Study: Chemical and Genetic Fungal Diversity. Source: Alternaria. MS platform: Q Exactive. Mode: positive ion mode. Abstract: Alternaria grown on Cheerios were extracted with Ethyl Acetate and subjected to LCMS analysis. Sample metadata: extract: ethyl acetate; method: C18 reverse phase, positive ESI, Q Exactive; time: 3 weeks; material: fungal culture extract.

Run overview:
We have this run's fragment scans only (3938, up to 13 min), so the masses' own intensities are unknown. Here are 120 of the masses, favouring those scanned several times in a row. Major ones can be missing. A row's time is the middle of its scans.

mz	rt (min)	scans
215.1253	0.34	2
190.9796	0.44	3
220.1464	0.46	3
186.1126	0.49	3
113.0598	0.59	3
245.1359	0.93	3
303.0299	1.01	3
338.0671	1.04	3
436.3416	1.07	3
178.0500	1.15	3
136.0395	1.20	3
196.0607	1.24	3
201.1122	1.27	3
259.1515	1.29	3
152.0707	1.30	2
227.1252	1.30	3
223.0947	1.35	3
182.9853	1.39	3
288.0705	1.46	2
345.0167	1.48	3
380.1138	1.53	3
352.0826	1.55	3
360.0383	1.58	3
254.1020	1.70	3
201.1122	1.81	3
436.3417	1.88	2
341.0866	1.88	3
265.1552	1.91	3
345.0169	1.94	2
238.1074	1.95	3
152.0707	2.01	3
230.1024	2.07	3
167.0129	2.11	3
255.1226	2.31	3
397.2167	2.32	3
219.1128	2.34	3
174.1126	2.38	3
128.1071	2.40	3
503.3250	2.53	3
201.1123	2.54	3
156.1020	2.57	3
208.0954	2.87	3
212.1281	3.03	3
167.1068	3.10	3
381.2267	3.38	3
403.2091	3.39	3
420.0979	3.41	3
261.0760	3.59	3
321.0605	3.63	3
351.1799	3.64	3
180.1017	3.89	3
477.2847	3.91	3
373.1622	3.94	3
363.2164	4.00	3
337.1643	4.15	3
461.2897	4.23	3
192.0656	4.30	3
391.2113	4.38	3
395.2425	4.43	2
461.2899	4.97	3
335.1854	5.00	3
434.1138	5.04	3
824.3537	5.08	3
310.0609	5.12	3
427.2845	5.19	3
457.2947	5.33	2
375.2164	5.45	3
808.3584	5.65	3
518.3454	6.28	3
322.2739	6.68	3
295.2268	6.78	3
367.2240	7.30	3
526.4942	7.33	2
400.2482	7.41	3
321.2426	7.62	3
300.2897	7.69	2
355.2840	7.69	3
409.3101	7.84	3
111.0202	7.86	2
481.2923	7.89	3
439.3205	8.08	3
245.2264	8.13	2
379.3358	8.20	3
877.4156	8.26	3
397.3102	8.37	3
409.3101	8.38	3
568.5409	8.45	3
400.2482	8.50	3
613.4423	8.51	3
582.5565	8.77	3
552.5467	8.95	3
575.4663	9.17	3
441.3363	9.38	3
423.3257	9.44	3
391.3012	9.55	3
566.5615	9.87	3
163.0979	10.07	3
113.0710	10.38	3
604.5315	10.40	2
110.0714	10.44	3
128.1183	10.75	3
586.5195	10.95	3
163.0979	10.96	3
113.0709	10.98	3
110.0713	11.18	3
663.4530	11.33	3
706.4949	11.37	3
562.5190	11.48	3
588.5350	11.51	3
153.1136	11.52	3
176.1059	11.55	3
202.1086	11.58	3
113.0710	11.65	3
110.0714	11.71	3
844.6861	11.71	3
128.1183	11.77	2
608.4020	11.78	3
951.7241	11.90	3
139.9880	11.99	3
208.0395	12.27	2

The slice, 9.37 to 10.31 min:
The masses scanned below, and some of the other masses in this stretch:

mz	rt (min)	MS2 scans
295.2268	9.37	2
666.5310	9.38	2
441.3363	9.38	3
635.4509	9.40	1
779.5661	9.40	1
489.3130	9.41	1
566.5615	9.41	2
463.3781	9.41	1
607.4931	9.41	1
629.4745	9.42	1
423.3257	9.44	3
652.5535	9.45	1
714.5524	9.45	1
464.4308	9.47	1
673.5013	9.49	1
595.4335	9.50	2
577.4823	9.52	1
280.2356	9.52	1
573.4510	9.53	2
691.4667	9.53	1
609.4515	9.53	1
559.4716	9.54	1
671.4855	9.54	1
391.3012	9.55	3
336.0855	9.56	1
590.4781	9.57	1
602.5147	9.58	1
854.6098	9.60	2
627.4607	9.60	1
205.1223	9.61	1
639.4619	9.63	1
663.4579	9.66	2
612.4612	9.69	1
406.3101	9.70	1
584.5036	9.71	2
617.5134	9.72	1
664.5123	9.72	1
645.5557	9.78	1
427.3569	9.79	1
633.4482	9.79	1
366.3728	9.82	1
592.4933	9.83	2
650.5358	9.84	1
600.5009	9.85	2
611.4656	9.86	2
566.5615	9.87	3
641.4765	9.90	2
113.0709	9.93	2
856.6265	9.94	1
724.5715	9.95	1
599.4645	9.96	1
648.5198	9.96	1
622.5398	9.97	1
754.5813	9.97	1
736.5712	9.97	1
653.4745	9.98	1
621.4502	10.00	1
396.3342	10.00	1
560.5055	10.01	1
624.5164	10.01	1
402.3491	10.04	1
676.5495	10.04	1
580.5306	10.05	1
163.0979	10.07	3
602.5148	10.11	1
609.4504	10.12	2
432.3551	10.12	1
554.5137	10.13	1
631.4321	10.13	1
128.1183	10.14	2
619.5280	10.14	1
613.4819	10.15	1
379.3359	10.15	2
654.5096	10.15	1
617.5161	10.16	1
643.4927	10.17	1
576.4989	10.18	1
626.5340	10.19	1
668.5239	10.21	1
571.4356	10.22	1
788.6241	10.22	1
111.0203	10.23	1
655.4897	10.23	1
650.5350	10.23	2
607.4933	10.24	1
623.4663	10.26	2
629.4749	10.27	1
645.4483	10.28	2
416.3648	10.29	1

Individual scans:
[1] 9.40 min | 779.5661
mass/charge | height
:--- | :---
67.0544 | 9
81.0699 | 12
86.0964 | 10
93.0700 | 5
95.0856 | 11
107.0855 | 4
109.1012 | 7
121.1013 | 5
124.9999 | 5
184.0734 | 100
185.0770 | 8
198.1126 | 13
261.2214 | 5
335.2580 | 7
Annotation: Small ions: 109.1012 C8H13+, 95.0856 C7H11+, 93.0700 C7H9+, 86.0964 C5H12N+, 81.0699 C6H9+, 67.0544 C5H7+.

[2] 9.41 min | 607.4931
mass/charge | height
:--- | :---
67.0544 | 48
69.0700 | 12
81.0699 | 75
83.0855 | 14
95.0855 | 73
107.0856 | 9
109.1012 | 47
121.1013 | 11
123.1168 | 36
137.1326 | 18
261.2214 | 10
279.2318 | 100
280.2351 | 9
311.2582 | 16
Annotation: Ion formula probably C37H67O6+. Estimated probability 0.54.
Fragment ions: 67.0544 C5H7+ | 69.0700 C5H9+ | 81.0699 C6H9+ | 83.0855 C6H11+ | 95.0855 C7H11+ | 107.0856 C8H11+ | 109.1012 C8H13+ | 123.1168 C9H15+ | 137.1326 C10H17+ | 261.2214 C18H29O+ | 279.2318 C18H31O2+ | 311.2582 C19H35O3+

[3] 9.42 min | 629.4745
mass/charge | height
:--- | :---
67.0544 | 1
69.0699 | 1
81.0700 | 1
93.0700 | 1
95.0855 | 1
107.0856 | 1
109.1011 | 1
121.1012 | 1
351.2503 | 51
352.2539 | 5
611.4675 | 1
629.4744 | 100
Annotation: Ion formula probably C37H66NaO6+. Estimated probability 0.66.
Fragment ions: 351.2503 C19H36NaO4+ | 629.4744 precursor

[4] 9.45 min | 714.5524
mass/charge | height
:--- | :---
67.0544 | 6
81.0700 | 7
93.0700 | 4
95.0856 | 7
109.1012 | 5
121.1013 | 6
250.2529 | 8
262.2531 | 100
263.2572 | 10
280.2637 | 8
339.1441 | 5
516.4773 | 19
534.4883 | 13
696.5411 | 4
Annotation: Tentatively the lipid HexCer 34:2;O3 (C40H75NO9, [M+H]+). Estimated probability 0.50.
Fragment ions: 67.0544 C5H7+ | 81.0700 C6H9+ | 93.0700 C7H9+ | 95.0856 C7H11+ | 109.1012 C8H13+ | 250.2529 C17H32N+ | 262.2531 C18H32N+ | 280.2637 C18H34NO+ | 339.1441 C17H23O7+ | 516.4773 C34H62NO2+ | 534.4883 C34H64NO3+ | 696.5411 C40H74NO8+ loss of H2O

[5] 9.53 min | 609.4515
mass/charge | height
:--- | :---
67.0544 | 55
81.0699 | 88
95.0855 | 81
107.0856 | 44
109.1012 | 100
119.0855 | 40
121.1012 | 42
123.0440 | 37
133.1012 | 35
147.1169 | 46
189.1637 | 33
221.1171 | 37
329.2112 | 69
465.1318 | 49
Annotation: C39H61O5+; most likely C39H60O5 as [M+H]+. No structure assigned. Estimated probability 0.78.
Fragment ions: 67.0544 C5H7+ | 81.0699 C6H9+ | 95.0855 C7H11+ | 107.0856 C8H11+ | 109.1012 C8H13+ | 119.0855 C9H11+ | 123.0440 C7H7O2+ | 133.1012 C10H13+ | 147.1169 C11H15+ | 189.1637 C14H21+ | 221.1171 C13H17O3+ | 329.2112 C21H29O3+

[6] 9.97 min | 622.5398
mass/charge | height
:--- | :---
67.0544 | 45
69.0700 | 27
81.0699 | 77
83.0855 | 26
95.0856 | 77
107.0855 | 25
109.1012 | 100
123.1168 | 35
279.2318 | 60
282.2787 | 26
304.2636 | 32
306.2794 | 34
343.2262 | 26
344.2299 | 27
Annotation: Ion formula probably C38H72NO5+. A better scan would help confirm this. Estimated probability 0.73.
Fragment ions: 67.0544 C5H7+ | 69.0700 C5H9+ | 81.0699 C6H9+ | 83.0855 C6H11+ | 95.0856 C7H11+ | 107.0855 C8H11+ | 109.1012 C8H13+ | 123.1168 C9H15+ | 279.2318 C18H31O2+ | 282.2787 C18H36NO+ | 304.2636 C20H34NO+ | 306.2794 C20H36NO+

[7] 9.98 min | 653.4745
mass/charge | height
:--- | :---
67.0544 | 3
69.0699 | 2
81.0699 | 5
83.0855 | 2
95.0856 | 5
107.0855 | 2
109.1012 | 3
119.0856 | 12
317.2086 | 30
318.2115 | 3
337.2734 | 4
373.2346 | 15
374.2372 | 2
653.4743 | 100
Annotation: C39H66NaO6+; most likely C39H66O6 as [M+Na]+. No structure assigned. Estimated probability 0.87.
Fragment ions: 67.0544 C5H7+ | 69.0699 C5H9+ | 81.0699 C6H9+ | 83.0855 C6H11+ | 95.0856 C7H11+ | 107.0855 C8H11+ | 109.1012 C8H13+ | 119.0856 C9H11+ | 317.2086 C18H30NaO3+ | 337.2734 C21H37O3+ | 373.2346 C21H34NaO4+ | 653.4743 precursor

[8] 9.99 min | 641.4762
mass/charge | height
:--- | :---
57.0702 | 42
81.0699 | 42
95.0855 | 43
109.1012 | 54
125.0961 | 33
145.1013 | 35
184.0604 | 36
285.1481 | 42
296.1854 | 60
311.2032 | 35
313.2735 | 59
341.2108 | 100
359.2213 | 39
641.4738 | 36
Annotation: Ion formula probably C40H65O6+. This ion alone may not settle the call. Estimated probability 0.52.
Fragment ions: 57.0702 C4H9+ | 81.0699 C6H9+ | 95.0855 C7H11+ | 109.1012 C8H13+ | 125.0961 C8H13O+ | 145.1013 C11H13+ | 285.1481 C18H21O3+ | 313.2735 C19H37O3+ | 341.2108 C22H29O3+ | 359.2213 C22H31O4+ | 641.4738 precursor

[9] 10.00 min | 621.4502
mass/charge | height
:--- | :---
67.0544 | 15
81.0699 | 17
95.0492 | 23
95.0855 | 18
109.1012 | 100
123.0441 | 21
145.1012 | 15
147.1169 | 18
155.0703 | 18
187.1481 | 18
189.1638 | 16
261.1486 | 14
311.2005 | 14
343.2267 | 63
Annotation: Small ions: 155.0703 C8H11O3+, 147.1169 C11H15+, 145.1012 C11H13+, 123.0441 C7H7O2+, 109.1012 C8H13+, 95.0855 C7H11+, 95.0492 C6H7O+, 81.0699 C6H9+, 67.0544 C5H7+. Formula candidates: C40H61O5+ 0.30.

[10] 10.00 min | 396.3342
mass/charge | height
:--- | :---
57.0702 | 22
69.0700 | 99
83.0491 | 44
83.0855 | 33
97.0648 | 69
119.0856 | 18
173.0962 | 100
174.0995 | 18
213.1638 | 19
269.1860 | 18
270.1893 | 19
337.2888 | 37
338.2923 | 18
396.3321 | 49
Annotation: Small ions: 119.0856 C9H11+, 97.0648 C6H9O+, 83.0855 C6H11+, 83.0491 C5H7O+, 69.0700 C5H9+, 57.0702 C4H9+.

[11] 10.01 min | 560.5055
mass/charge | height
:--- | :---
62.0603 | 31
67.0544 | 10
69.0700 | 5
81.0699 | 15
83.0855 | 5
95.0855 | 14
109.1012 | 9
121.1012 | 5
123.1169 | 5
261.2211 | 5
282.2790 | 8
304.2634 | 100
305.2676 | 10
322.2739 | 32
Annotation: Ion formula probably C36H66NO3+. A better scan would help confirm this. Estimated probability 0.71.
Fragment ions: 62.0603 C2H8NO+ | 67.0544 C5H7+ | 69.0700 C5H9+ | 81.0699 C6H9+ | 83.0855 C6H11+ | 95.0855 C7H11+ | 109.1012 C8H13+ | 123.1169 C9H15+ | 261.2211 C18H29O+ | 282.2790 C18H36NO+ | 304.2634 C20H34NO+ | 322.2739 C20H36NO2+

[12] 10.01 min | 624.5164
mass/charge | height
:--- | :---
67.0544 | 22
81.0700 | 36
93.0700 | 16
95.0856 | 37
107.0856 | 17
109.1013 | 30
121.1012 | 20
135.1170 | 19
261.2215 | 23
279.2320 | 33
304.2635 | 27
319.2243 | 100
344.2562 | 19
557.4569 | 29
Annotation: The ion is C37H70NO6+. Estimated probability 0.92.
Fragment ions: 67.0544 C5H7+ | 81.0700 C6H9+ | 93.0700 C7H9+ | 95.0856 C7H11+ | 107.0856 C8H11+ | 109.1013 C8H13+ | 135.1170 C10H15+ | 261.2215 C18H29O+ | 279.2320 C18H31O2+ | 304.2635 C20H34NO+ | 557.4569 C36H61O4+

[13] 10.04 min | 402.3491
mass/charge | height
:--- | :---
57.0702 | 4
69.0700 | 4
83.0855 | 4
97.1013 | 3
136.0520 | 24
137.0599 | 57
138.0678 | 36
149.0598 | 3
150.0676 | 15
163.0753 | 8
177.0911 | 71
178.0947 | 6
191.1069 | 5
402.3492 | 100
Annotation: Small ions: 137.0599 C8H9O2+, 83.0855 C6H11+, 69.0700 C5H9+, 57.0702 C4H9+.

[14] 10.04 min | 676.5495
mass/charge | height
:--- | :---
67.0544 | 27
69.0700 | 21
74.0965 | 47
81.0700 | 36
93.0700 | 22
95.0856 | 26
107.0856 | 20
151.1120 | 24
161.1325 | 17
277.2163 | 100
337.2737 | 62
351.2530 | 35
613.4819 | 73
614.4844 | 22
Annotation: Small ions: 161.1325 C12H17+, 151.1120 C10H15O+, 107.0856 C8H11+, 95.0856 C7H11+, 93.0700 C7H9+, 81.0700 C6H9+, 74.0965 C4H12N+, 69.0700 C5H9+, 67.0544 C5H7+. Formula candidates: C41H74NO6+ 0.46.

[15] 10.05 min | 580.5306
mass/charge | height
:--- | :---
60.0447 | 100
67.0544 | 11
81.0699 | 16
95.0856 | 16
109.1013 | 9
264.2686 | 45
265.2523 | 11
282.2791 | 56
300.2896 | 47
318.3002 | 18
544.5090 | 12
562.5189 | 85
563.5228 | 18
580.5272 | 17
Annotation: Tentatively the lipid Cer 36:2;O3 (C36H69NO4, [M+H]+). Estimated probability 0.51.
Fragment ions: 60.0447 C2H6NO+ | 67.0544 C5H7+ | 81.0699 C6H9+ | 95.0856 C7H11+ | 109.1013 C8H13+ | 264.2686 C18H34N+ | 265.2523 C18H33O+ | 282.2791 C18H36NO+ | 300.2896 C18H38NO2+ | 318.3002 C18H40NO3+ | 544.5090 C36H66NO2+ loss of 2 H2O | 562.5189 C36H68NO3+ loss of H2O | 580.5272 precursor

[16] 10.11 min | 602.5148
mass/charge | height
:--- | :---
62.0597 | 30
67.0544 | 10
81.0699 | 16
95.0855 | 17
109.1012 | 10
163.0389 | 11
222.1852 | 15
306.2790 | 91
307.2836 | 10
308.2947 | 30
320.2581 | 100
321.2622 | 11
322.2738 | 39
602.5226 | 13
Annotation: Elutes with scan 15, and together they fit one molecule, C36H69NO4, as [M+H]+ there and [M+Na]+ here. Without that clue: Ion formula probably C38H68NO4+. A better scan would help confirm this. Estimated probability 0.71.
Fragment ions: 62.0597 C2H8NO+ | 67.0544 C5H7+ | 81.0699 C6H9+ | 95.0855 C7H11+ | 109.1012 C8H13+ | 163.0389 C9H7O3+ | 222.1852 C14H24NO+ | 306.2790 C20H36NO+ | 308.2947 C20H38NO+ | 320.2581 C20H34NO2+ | 322.2738 C20H36NO2+

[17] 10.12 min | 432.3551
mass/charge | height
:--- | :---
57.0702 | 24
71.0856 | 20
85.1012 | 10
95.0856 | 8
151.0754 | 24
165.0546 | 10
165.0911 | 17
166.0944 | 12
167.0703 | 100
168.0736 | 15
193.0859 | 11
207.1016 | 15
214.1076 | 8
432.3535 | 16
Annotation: Ion formula probably C28H47O3+. The selected precursor is its M+1 isotope peak. Estimated probability 0.61.

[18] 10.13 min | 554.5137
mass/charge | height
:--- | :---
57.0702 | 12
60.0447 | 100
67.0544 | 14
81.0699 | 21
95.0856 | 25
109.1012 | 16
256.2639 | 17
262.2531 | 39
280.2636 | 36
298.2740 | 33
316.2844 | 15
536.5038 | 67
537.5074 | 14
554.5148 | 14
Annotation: C34H68NO4+; most likely C34H67NO4 as [M+H]+. No structure assigned. Estimated probability 0.93.
Fragment ions: 57.0702 C4H9+ | 60.0447 C2H6NO+ | 67.0544 C5H7+ | 81.0699 C6H9+ | 95.0856 C7H11+ | 109.1012 C8H13+ | 256.2639 C16H34NO+ | 262.2531 C18H32N+ | 280.2636 C18H34NO+ | 298.2740 C18H36NO2+ | 316.2844 C18H38NO3+ | 536.5038 C34H66NO3+ loss of H2O | 554.5148 precursor

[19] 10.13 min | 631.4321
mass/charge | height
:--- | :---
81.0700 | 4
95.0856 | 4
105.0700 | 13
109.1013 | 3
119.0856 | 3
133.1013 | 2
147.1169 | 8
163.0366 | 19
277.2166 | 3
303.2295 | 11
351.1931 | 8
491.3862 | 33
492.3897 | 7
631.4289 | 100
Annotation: Small ions: 147.1169 C11H15+, 133.1013 C10H13+, 119.0856 C9H11+, 109.1013 C8H13+, 105.0700 C8H9+, 95.0856 C7H11+, 81.0700 C6H9+.

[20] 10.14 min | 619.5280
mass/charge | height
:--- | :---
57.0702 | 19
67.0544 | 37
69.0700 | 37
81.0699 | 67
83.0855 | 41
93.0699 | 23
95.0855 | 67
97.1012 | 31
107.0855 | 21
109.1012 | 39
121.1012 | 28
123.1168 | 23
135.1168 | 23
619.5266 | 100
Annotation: C39H71O5+; most likely C39H70O5 as [M+H]+. No structure assigned. Estimated probability 0.81.
Fragment ions: 57.0702 C4H9+ | 67.0544 C5H7+ | 69.0700 C5H9+ | 81.0699 C6H9+ | 83.0855 C6H11+ | 93.0699 C7H9+ | 95.0855 C7H11+ | 97.1012 C7H13+ | 107.0855 C8H11+ | 109.1012 C8H13+ | 123.1168 C9H15+ | 135.1168 C10H15+ | 619.5266 precursor

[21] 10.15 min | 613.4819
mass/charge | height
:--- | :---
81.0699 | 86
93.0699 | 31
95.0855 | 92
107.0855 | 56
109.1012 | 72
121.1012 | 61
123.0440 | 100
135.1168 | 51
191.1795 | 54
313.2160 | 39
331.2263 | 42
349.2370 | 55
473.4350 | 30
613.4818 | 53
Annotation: Ion formula probably C39H65O5+.
Fragment ions: 81.0699 C6H9+ | 93.0699 C7H9+ | 95.0855 C7H11+ | 107.0855 C8H11+ | 109.1012 C8H13+ | 123.0440 C7H7O2+ | 135.1168 C10H15+ | 191.1795 C14H23+ | 313.2160 C21H29O2+ | 331.2263 C21H31O3+ | 349.2370 C21H33O4+ | 473.4350 C32H57O2+ | 613.4818 precursor

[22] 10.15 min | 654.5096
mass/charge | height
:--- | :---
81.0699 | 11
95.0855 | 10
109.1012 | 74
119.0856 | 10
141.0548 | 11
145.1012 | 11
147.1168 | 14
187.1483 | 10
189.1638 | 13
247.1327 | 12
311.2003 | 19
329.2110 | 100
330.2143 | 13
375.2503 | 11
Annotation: C41H68NO5+; most likely C41H64O5 as [M+NH4]+. No structure assigned. Estimated probability 0.81.
Fragment ions: 81.0699 C6H9+ | 95.0855 C7H11+ | 109.1012 C8H13+ | 119.0856 C9H11+ | 141.0548 C7H9O3+ | 145.1012 C11H13+ | 147.1168 C11H15+ | 187.1483 C14H19+ | 189.1638 C14H21+ | 247.1327 C15H19O3+ | 311.2003 C21H27O2+ | 329.2110 C21H29O3+

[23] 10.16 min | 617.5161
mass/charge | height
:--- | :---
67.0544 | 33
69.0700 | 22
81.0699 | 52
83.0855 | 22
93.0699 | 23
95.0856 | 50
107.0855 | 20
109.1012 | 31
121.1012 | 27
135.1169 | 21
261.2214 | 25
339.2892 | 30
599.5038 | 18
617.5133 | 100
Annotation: Ion formula probably C39H69O5+.
Fragment ions: 67.0544 C5H7+ | 69.0700 C5H9+ | 81.0699 C6H9+ | 83.0855 C6H11+ | 93.0699 C7H9+ | 95.0856 C7H11+ | 107.0855 C8H11+ | 109.1012 C8H13+ | 135.1169 C10H15+ | 261.2214 C18H29O+ | 339.2892 C21H39O3+ | 599.5038 C39H67O4+ loss of H2O | 617.5133 precursor

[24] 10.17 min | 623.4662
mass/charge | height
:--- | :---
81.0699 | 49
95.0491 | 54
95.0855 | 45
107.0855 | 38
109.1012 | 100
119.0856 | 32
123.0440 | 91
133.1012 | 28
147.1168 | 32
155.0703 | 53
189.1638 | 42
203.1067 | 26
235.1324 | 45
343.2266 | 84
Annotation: Formula candidates: C40H63O5+ 0.71. The first would be C40H62O5 as [M+H]+. If C40H63O5+: peaks explained: 343.2266 C22H31O3+, 235.1324 C14H19O3+, 203.1067 C13H15O2+, 189.1638 C14H21+, 155.0703 C8H11O3+, 147.1168 C11H15+, 133.1012 C10H13+, 123.0440 C7H7O2+, 119.0856 C9H11+, 109.1012 C8H13+, 107.0855 C8H11+, 95.0855 C7H11+, 95.0491 C6H7O+, 81.0699 C6H9+.

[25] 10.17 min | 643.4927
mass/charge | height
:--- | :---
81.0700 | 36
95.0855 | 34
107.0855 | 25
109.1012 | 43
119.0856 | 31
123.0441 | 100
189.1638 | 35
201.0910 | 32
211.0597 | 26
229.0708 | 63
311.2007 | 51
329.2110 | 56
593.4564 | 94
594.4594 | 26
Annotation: C40H67O6+; most likely C40H66O6 as [M+H]+. No structure assigned. Estimated probability 0.87.
Fragment ions: 81.0700 C6H9+ | 95.0855 C7H11+ | 107.0855 C8H11+ | 109.1012 C8H13+ | 119.0856 C9H11+ | 123.0441 C7H7O2+ | 189.1638 C14H21+ | 201.0910 C13H13O2+ | 211.0597 C10H11O5+ | 229.0708 C10H13O6+ | 311.2007 C21H27O2+ | 329.2110 C21H29O3+ | 593.4564 C39H61O4+

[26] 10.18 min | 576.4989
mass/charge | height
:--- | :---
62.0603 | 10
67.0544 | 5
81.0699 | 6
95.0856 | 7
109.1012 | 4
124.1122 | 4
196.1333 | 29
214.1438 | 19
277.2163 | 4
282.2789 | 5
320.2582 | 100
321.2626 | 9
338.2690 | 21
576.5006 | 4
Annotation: Ion formula probably C36H66NO4+. The call may need more than this one scan. Estimated probability 0.69.
Fragment ions: 62.0603 C2H8NO+ | 67.0544 C5H7+ | 81.0699 C6H9+ | 95.0856 C7H11+ | 109.1012 C8H13+ | 196.1333 C11H18NO2+ | 214.1438 C11H20NO3+ | 277.2163 C18H29O2+ | 282.2789 C18H36NO+ | 320.2582 C20H34NO2+ | 338.2690 C20H36NO3+ | 576.5006 precursor

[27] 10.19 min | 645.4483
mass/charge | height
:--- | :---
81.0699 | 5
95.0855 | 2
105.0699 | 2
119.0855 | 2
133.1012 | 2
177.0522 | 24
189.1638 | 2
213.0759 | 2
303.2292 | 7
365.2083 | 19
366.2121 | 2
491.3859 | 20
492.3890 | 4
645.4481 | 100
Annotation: Ion formula probably C37H66KO6+. This ion alone may not settle the call. Estimated probability 0.79.
Fragment ions: 81.0699 C6H9+ | 95.0855 C7H11+ | 105.0699 C8H9+ | 119.0855 C9H11+ | 133.1012 C10H13+ | 189.1638 C14H21+ | 213.0759 C10H13O5+ | 365.2083 C19H34KO4+ | 491.3859 C29H56KO3+ | 645.4481 precursor

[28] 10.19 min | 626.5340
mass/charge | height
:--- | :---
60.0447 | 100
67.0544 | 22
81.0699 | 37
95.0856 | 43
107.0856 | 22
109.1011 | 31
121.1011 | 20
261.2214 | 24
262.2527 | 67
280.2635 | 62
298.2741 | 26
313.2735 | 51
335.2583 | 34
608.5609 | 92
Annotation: Ion formula probably C37H72NO6+. A better scan would help confirm this. Estimated probability 0.89.
Fragment ions: 67.0544 C5H7+ | 81.0699 C6H9+ | 95.0856 C7H11+ | 107.0856 C8H11+ | 109.1011 C8H13+ | 261.2214 C18H29O+ | 262.2527 C18H32N+ | 280.2635 C18H34NO+ | 298.2741 C18H36NO2+ | 313.2735 C19H37O3+ | 335.2583 C21H35O3+

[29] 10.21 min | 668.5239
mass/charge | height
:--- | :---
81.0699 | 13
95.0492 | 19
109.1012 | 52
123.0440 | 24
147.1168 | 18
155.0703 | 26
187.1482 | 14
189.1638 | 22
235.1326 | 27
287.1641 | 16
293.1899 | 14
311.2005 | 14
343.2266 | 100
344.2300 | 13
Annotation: Ion formula probably C42H70NO5+. Estimated probability 0.59.
Fragment ions: 81.0699 C6H9+ | 95.0492 C6H7O+ | 109.1012 C8H13+ | 123.0440 C7H7O2+ | 147.1168 C11H15+ | 155.0703 C8H11O3+ | 187.1482 C14H19+ | 189.1638 C14H21+ | 235.1326 C14H19O3+ | 287.1641 C18H23O3+ | 293.1899 C21H25O+ | 311.2005 C21H27O2+ | 343.2266 C22H31O3+

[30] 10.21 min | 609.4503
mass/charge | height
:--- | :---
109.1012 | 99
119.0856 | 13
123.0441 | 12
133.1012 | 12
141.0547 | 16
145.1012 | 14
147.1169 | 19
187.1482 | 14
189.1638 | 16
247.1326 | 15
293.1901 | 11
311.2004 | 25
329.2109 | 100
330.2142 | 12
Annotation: C39H61O5+; most likely C39H60O5 as [M+H]+. No structure assigned. A better scan would help confirm this. Estimated probability 0.73.
Fragment ions: 109.1012 C8H13+ | 119.0856 C9H11+ | 123.0441 C7H7O2+ | 133.1012 C10H13+ | 141.0547 C7H9O3+ | 145.1012 C11H13+ | 147.1169 C11H15+ | 187.1482 C14H19+ | 189.1638 C14H21+ | 247.1326 C15H19O3+ | 293.1901 C21H25O+ | 311.2004 C21H27O2+ | 329.2109 C21H29O3+

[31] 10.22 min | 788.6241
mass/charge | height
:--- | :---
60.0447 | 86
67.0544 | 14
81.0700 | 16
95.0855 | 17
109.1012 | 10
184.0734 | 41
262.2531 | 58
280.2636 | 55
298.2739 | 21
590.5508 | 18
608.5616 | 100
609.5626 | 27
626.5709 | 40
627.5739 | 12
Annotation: Precursor loses C6H10O5 to 626.5709, C6H12O6 to 608.5616. Small ions: 109.1012 C8H13+, 95.0855 C7H11+, 81.0700 C6H9+, 67.0544 C5H7+, 60.0447 C2H6NO+. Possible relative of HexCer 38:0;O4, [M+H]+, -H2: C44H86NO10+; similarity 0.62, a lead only.

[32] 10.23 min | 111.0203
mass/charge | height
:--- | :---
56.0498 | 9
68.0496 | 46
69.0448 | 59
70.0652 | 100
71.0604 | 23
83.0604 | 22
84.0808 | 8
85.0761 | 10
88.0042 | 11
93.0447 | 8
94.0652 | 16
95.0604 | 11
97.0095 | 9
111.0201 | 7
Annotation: Unknown.

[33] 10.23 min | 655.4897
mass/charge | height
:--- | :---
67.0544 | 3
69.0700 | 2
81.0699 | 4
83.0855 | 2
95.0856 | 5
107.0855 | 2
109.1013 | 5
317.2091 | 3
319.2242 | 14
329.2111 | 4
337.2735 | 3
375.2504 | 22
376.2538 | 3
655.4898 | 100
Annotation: Ion formula probably C39H68NaO6+.
Fragment ions: 67.0544 C5H7+ | 69.0700 C5H9+ | 81.0699 C6H9+ | 83.0855 C6H11+ | 95.0856 C7H11+ | 107.0855 C8H11+ | 109.1013 C8H13+ | 317.2091 C18H30NaO3+ | 319.2242 C18H32NaO3+ | 329.2111 C21H29O3+ | 337.2735 C21H37O3+ | 375.2504 C21H36NaO4+ | 655.4898 precursor

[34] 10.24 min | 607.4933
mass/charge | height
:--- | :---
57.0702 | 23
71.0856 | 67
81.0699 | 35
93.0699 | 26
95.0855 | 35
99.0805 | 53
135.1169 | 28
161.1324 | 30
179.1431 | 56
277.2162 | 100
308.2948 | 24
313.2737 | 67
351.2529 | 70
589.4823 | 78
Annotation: Ion formula probably C37H67O6+.
Fragment ions: 57.0702 C4H9+ | 71.0856 C5H11+ | 81.0699 C6H9+ | 93.0699 C7H9+ | 95.0855 C7H11+ | 99.0805 C6H11O+ | 135.1169 C10H15+ | 161.1324 C12H17+ | 179.1431 C12H19O+ | 277.2162 C18H29O2+ | 313.2737 C19H37O3+ | 351.2529 C21H35O4+ | 589.4823 C37H65O5+ loss of H2O

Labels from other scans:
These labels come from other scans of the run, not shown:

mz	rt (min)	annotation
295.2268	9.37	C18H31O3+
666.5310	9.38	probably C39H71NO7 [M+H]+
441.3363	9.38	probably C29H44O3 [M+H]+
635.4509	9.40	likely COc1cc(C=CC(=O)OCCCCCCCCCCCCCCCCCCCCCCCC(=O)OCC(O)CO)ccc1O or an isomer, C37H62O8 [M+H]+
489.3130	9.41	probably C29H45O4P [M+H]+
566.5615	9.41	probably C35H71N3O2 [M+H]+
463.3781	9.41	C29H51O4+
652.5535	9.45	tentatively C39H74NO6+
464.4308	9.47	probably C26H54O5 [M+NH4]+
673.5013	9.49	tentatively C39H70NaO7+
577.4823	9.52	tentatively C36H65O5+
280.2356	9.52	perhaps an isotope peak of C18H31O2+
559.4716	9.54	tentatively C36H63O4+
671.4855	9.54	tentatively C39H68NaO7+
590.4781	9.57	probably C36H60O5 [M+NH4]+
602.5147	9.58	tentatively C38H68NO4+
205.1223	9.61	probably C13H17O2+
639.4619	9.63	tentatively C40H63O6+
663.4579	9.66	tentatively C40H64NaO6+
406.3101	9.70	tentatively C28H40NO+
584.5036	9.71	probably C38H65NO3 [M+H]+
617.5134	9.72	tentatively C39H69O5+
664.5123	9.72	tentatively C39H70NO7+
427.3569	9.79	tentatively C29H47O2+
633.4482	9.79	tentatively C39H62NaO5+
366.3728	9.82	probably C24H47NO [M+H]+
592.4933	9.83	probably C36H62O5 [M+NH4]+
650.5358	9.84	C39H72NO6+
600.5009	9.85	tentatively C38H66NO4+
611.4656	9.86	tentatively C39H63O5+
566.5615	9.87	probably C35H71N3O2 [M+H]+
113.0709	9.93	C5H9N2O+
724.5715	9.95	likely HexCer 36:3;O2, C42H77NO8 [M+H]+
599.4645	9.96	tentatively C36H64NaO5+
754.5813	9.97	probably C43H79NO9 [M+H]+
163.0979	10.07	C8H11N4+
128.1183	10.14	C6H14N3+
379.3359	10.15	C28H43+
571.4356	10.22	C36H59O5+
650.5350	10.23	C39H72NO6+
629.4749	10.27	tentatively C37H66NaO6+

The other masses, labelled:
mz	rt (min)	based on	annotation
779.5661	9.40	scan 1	unknown
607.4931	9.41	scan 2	tentatively C37H67O6+
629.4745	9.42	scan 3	tentatively C37H66NaO6+
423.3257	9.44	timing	probably [M+H-H2O]+ of the molecule that gives 441.3363 (C29H44O3)
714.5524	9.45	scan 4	tentatively HexCer 34:2;O3, C40H75NO9 [M+H]+
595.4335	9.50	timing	probably [M+Na]+ of the molecule that gives 590.4781 (C36H60O5)
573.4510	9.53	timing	probably [M+H]+ of the molecule that gives 590.4781 (C36H60O5)
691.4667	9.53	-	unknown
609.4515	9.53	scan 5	probably C39H60O5 [M+H]+
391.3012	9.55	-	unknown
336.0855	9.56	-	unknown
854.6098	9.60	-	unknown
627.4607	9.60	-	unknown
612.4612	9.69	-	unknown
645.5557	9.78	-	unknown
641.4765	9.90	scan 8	tentatively C40H65O6+
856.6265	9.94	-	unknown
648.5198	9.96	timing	probably [M+NH4]+ of the molecule that gives 653.4745 (C39H66O6)
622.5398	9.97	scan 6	tentatively C38H72NO5+
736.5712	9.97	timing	probably [M+H-H2O]+ of the molecule that gives 754.5813 (C43H79NO9)
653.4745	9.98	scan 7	probably C39H66O6 [M+Na]+
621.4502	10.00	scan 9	unknown
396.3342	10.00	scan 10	unknown
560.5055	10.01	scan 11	tentatively C36H66NO3+
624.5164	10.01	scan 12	C37H70NO6+
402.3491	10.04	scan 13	unknown
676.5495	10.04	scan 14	unknown
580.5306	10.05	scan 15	tentatively Cer 36:2;O3, C36H69NO4 [M+H]+
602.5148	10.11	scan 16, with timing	tentatively C38H68NO4+, though it may just be [M+Na]+ of the molecule that gives 580.5306 (tentatively Cer 36:2;O3)
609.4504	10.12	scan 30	probably C39H60O5 [M+H]+
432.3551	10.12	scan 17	perhaps an isotope peak of C28H47O3+
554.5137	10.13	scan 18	probably C34H67NO4 [M+H]+
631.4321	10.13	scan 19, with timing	probably [M+Na]+ of the molecule that gives 609.4504 (C39H60O5)
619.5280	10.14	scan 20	probably C39H70O5 [M+H]+
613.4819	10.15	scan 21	tentatively C39H65O5+
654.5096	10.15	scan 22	probably C41H64O5 [M+NH4]+
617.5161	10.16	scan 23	tentatively C39H69O5+
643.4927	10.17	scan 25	probably C40H66O6 [M+H]+
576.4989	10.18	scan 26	tentatively C36H66NO4+
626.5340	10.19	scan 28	tentatively C37H72NO6+
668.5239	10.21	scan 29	tentatively C42H70NO5+
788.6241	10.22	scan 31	unknown
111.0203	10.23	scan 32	unknown
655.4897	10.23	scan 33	tentatively C39H68NaO6+
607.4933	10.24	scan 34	tentatively C37H67O6+
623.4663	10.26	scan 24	unknown
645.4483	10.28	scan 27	tentatively C37H66KO6+
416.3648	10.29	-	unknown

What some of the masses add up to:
- At 9.38 min, 2 masses probably come from one molecule, C29H44O3: 441.3363 [M+H]+ and 423.3257 [M+H-H2O]+.
- At 9.57 min, 3 masses probably come from one molecule, C36H60O5: 590.4781 [M+NH4]+, 573.4510 [M+H]+ and 595.4335 [M+Na]+.
- At 9.97 min, 2 masses probably come from one molecule, C43H79NO9: 754.5813 [M+H]+ and 736.5712 [M+H-H2O]+.
- At 9.98 min, 2 masses probably come from one molecule, C39H66O6: 653.4745 [M+Na]+ and 648.5198 [M+NH4]+.
- At 10.12 min, 2 masses probably come from one molecule, C39H60O5: 609.4504 [M+H]+ and 631.4321 [M+Na]+.